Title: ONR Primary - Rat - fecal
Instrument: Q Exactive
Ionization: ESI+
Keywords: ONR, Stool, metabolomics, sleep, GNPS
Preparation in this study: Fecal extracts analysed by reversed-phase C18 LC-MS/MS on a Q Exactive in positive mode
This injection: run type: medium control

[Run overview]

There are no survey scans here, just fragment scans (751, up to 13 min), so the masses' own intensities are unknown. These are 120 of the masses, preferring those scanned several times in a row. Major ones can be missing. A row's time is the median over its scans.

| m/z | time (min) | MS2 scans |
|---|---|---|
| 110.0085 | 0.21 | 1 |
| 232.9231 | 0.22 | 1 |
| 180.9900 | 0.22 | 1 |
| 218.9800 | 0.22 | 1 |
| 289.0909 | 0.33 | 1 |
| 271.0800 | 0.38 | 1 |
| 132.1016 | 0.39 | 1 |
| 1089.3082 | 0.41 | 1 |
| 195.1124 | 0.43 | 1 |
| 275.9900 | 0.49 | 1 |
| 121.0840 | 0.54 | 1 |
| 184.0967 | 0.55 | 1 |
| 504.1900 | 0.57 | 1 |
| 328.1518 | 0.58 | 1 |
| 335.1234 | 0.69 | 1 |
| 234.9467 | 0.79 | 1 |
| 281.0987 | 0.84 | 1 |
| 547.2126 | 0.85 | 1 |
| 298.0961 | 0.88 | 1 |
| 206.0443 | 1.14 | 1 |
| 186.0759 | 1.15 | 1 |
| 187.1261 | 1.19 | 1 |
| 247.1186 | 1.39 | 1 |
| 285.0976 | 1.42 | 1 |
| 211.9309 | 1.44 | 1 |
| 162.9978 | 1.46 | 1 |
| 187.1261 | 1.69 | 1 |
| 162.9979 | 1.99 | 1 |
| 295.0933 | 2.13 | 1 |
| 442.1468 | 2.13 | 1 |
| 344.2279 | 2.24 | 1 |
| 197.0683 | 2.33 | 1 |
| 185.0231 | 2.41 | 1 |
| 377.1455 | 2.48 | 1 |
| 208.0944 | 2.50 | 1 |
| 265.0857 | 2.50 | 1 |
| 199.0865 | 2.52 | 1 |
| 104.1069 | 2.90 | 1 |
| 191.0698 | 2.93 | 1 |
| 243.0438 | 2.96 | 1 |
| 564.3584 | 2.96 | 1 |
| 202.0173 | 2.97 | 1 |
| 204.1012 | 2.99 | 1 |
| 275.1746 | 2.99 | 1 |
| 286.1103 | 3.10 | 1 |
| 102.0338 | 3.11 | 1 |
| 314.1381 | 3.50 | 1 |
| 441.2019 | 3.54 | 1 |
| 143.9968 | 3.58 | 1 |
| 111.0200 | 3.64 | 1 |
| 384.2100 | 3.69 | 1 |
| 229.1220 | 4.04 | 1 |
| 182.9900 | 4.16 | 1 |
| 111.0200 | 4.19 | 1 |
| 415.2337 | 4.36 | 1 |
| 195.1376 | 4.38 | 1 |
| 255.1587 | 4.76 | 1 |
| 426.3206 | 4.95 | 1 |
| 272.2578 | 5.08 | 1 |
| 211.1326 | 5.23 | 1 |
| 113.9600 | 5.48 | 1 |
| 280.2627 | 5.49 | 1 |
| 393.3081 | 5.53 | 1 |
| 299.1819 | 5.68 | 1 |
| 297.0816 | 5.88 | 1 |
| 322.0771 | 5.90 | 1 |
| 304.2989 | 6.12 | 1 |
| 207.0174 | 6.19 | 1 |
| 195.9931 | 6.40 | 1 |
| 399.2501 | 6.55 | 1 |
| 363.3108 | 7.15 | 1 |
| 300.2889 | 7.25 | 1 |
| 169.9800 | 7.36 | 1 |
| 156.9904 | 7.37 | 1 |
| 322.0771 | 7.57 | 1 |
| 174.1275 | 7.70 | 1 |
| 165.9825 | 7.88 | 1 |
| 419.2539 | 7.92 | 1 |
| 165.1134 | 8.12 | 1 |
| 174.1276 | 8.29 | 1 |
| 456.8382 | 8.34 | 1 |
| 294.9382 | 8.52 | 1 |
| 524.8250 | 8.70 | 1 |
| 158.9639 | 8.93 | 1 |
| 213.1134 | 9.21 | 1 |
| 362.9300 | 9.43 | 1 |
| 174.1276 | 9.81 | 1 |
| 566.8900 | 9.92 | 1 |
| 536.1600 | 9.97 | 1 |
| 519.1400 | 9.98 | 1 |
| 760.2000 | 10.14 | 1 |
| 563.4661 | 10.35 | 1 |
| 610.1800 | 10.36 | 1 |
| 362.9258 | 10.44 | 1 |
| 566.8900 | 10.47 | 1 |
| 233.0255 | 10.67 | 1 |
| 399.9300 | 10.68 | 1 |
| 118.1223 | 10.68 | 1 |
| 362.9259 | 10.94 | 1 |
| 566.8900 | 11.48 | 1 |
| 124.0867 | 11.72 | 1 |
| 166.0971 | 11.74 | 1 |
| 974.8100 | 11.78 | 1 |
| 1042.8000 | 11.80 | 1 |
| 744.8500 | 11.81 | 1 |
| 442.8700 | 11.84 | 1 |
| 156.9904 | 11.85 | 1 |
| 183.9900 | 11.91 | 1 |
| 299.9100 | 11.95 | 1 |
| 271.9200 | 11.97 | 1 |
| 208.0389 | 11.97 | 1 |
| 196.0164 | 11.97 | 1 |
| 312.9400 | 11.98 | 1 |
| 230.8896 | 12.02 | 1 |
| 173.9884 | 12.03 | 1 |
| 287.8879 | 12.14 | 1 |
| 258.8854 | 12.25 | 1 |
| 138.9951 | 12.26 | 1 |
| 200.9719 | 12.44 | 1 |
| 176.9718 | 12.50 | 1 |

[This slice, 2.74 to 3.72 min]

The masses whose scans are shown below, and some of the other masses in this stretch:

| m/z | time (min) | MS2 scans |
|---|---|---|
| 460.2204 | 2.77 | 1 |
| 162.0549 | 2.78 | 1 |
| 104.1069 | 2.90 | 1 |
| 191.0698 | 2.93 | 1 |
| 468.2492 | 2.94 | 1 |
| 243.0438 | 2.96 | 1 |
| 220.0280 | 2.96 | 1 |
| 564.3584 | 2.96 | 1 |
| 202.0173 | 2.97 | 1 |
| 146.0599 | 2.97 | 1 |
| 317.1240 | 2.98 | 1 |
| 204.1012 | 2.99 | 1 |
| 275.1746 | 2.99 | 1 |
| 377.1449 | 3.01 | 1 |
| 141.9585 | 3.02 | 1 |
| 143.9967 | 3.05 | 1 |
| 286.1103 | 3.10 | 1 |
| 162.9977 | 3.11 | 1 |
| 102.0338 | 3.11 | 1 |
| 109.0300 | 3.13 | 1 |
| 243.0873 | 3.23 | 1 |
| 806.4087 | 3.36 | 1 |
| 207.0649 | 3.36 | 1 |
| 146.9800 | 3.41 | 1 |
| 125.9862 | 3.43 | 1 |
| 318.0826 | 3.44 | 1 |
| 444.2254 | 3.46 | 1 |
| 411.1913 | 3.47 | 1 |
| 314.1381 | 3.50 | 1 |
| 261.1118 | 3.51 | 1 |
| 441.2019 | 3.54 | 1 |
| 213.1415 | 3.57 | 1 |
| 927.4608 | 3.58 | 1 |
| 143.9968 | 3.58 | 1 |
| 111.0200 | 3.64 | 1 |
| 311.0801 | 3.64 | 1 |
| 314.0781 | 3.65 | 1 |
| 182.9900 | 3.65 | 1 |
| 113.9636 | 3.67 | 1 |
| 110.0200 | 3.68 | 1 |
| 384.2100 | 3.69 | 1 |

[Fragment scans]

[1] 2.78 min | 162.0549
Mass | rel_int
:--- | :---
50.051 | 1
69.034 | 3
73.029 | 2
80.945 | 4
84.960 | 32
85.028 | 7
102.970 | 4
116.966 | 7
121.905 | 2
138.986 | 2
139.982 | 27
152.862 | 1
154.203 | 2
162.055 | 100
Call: Likely magnesium adduct ion: MgC3H12N3OS+.

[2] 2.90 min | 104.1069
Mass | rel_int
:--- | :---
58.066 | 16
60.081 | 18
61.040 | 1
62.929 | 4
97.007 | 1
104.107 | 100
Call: [M]+ of C5H14NO; best candidate, uncertain: Choline, C[N+](C)(C)CCO.
Peaks: 58.066 C3H8N+ loss of C2H6O; 60.081 C3H10N+ loss of C2H4O; 104.107 C5H14NO+ (precursor)
Ranked candidates for C5H14NO [M]+: Choline, C[N+](C)(C)CCO: 0.54; none of these: 0.46

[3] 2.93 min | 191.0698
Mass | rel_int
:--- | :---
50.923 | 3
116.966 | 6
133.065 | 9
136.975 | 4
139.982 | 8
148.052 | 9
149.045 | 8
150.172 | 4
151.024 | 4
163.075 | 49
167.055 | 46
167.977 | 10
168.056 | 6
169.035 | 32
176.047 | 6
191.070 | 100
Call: The ion is C11H11O3+.

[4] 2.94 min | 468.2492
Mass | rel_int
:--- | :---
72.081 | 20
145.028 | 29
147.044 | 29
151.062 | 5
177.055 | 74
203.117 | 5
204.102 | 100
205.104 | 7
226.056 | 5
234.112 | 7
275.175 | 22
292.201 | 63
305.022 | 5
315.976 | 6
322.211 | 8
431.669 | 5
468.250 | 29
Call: [M+H]+ of C26H33N3O5; a weak lead is COc1cc(C=CC(=O)N(CCCCN)CCCNC(=O)C=Cc2ccc(O)cc2)ccc1O or something close to it.
Peaks: 72.081 C4H10N+; 145.028 C9H5O2+; 147.044 C9H7O2+; 177.055 C10H9O3+; 203.117 C12H15N2O+; 204.102 C12H14NO2+; 234.112 C13H16NO3+; 275.175 C16H23N2O2+; 292.201 C16H26N3O2+; 468.250 C26H34N3O5+ (precursor)
Ranked candidates for C26H33N3O5 [M+H]+: COc1cc(C=CC(=O)N(CCCCN)CCCNC(=O)C=Cc2ccc(O)cc2)ccc1O: 0.24; COc1cc(C=CC(=O)NCCCCNCCCNC(=O)C=Cc2ccc(O)cc2)ccc1O: 0.08; COc1cc(C=CC(=O)NCCCCN(CCCN)C(=O)C=Cc2ccc(O)cc2)ccc1O: 0.03; none of these: 0.65

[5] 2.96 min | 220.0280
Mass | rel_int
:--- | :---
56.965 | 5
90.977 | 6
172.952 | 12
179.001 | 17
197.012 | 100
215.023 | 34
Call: Reads as metal adduct ion.

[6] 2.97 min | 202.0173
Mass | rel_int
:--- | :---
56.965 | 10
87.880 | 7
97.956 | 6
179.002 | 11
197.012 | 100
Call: Likely calcium adduct ion: CaC9H8NO2+.

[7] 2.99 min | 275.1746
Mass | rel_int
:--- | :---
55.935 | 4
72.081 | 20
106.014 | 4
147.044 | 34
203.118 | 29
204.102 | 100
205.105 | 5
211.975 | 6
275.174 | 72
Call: [M+H]+ of C16H22N2O2, probably O=C(C=Cc1ccc(O)cc1)NCCCN1CCCC1.
Peaks: 72.081 C4H10N+ from *N1CCCC1; 147.044 C9H7O2+ coumaroyl acylium; 203.118 C12H15N2O+ loss of C4H8O; 204.102 C12H14NO2+ from *CCCNC(=O)C=Cc1ccc(O)cc1; 275.174 C16H23N2O2+ (precursor)
Ranked candidates for C16H22N2O2 [M+H]+: O=C(C=Cc1ccc(O)cc1)NCCCN1CCCC1: 0.73; none of these: 0.27

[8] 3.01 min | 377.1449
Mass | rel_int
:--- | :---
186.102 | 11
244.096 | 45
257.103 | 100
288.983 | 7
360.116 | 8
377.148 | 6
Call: Tentative composition C17H21N4O6+.
Peaks: 186.102 C11H12N3+; 377.148 C17H21N4O6+ (precursor)

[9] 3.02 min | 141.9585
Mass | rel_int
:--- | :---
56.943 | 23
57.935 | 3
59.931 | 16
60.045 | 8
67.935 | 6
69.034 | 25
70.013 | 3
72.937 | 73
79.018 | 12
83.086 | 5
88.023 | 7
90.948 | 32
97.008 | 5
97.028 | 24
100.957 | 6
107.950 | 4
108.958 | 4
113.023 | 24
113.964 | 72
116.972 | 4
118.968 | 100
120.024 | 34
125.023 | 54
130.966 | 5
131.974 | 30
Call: Reads as inorganic or metal-containing ion.

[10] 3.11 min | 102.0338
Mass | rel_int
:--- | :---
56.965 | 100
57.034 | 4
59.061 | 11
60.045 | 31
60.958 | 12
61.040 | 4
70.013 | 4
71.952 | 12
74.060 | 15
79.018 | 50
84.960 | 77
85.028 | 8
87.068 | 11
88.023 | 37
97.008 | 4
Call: No annotation.

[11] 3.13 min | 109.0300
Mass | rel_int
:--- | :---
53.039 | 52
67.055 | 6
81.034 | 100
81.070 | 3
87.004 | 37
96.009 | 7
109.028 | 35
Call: C6H5O2+; most likely C6H4O2 as [M+H]+. No structure assigned.
Peaks: 53.039 C4H5+ loss of C2O2; 81.034 C5H5O+ loss of CO; 109.028 C6H5O2+ (precursor)
Ranked candidates for C6H4O2 [M+H]+: 1,4-benzoquinone, O=C1C=CC(=O)C=C1: 0.34; 1,2-Benzoquinone, O=C1C=CC=CC1=O: 0.07; 7-oxabicyclo[2.2.1]hepta-3,5-dien-2-one, O=C1C=C2C=CC1O2: 0.04; none of these: 0.55

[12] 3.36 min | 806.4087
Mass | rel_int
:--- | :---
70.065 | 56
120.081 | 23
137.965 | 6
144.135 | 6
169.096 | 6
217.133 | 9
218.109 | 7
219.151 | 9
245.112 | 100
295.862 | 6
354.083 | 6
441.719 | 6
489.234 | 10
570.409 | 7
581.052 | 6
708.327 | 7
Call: Likely CC(NC(=O)C(NC(=O)C(N)Cc1ccccc1)C(C)C)C(=O)N1CCCC1C(=O)NC(Cc1ccccc1)C(=O)N1CCCC1C(=O)NC(CCC(=O)O)C(=O)O or a close isomer (C41H55N7O10, [M+H]+).
Peaks: 70.065 C4H8N+; 120.081 C8H10N+; 169.096 C8H13N2O2+; 217.133 C13H17N2O+; 245.112 C10H17N2O5+; 489.234 C24H33N4O7+

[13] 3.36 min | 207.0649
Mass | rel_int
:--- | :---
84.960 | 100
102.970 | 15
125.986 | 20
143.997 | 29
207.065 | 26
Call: Likely calcium adduct ion: CaC5H15N2O4+.

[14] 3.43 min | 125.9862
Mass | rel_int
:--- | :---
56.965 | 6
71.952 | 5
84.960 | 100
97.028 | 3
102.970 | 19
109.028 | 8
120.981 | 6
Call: Likely calcium adduct ion: CaC3H4NO2+.

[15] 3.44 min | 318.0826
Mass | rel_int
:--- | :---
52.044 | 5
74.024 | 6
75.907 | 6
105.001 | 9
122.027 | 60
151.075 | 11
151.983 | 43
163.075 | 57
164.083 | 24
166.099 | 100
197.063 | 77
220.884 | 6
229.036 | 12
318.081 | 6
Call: Ranked ion formulas (unconfirmed): C13H20NO4S2+ 0.72. The first would be C13H19NO4S2 as [M+H]+. Under C13H20NO4S2+: assigned ions: 229.036 C10H13O2S2+, 197.063 C10H13O2S+, 163.075 C10H11O2+, 151.983 C3H6NO2S2+, 151.075 C9H11O2+, 122.027 C3H8NO2S+, 105.001 C3H5O2S+, 74.024 C2H4NO2+.

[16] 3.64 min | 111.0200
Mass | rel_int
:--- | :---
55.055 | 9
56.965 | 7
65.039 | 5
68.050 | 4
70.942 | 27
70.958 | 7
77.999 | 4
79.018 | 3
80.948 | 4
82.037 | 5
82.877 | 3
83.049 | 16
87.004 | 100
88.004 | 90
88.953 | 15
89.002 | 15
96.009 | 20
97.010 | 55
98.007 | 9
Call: Unassigned.

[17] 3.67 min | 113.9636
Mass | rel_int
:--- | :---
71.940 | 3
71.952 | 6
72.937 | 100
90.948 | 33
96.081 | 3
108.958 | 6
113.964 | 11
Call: Likely iron adduct ion: FeC2H4NO+.

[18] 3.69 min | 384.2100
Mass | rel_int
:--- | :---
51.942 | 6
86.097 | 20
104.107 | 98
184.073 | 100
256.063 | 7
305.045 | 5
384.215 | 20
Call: Low-mass fragments fit 104.107 C5H14NO+, 86.097 C5H12N+.

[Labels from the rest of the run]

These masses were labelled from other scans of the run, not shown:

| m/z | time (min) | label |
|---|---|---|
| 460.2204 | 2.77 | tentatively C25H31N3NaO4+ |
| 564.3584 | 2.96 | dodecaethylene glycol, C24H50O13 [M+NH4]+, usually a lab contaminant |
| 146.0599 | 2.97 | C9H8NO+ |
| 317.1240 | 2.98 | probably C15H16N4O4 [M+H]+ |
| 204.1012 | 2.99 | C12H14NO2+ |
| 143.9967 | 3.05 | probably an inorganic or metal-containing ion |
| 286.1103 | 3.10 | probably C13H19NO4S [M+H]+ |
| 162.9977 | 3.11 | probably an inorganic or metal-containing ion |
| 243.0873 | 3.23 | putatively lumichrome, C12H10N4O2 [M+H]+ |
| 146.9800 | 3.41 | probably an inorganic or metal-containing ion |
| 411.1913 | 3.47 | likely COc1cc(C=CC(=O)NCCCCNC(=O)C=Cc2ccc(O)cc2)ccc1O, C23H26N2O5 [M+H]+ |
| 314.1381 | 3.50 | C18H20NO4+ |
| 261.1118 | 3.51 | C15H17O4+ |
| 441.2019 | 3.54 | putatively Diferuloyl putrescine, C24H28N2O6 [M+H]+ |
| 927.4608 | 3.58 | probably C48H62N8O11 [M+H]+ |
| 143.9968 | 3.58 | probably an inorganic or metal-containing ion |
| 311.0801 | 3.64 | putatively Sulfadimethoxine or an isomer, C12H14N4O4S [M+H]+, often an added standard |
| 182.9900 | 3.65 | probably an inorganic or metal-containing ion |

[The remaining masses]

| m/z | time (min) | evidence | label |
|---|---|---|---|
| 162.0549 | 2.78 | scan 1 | probably a magnesium adduct ion |
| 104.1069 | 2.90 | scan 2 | tentatively Choline, C5H14NO [M]+ |
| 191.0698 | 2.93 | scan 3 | probably C11H11O3+ |
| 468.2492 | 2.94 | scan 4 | tentatively COc1cc(C=CC(=O)N(CCCCN)CCCNC(=O)C=Cc2ccc(O)cc2)ccc1O or an isomer, C26H33N3O5 [M+H]+ |
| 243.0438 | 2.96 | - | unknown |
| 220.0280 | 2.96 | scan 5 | probably a metal adduct ion |
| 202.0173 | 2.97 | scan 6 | probably a calcium adduct ion |
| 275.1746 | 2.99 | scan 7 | likely O=C(C=Cc1ccc(O)cc1)NCCCN1CCCC1, C16H22N2O2 [M+H]+ |
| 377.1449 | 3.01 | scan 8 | tentatively C17H21N4O6+ |
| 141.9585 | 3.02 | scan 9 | probably an inorganic or metal-containing ion |
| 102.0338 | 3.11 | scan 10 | unknown |
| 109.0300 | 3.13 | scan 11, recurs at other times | probably C6H4O2 [M+H]+ (perhaps background, or a peak's tail) |
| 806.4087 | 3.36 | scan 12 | likely CC(NC(=O)C(NC(=O)C(N)Cc1ccccc1)C(C)C)C(=O)N1CCCC1C(=O)NC(Cc1ccccc1)C(=O)N1CCCC1C(=O)NC(CCC(=O)O)C(=O)O or an isomer, C41H55N7O10 [M+H]+ |
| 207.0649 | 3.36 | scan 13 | probably a calcium adduct ion |
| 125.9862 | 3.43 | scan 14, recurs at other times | probably a calcium adduct ion (perhaps background, or a peak's tail) |
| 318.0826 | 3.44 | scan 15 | unknown |
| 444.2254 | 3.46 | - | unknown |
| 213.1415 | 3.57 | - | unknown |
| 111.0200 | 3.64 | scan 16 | unknown |
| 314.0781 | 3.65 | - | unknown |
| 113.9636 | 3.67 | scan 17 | probably an iron adduct ion |
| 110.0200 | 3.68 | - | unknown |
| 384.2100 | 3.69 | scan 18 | unknown |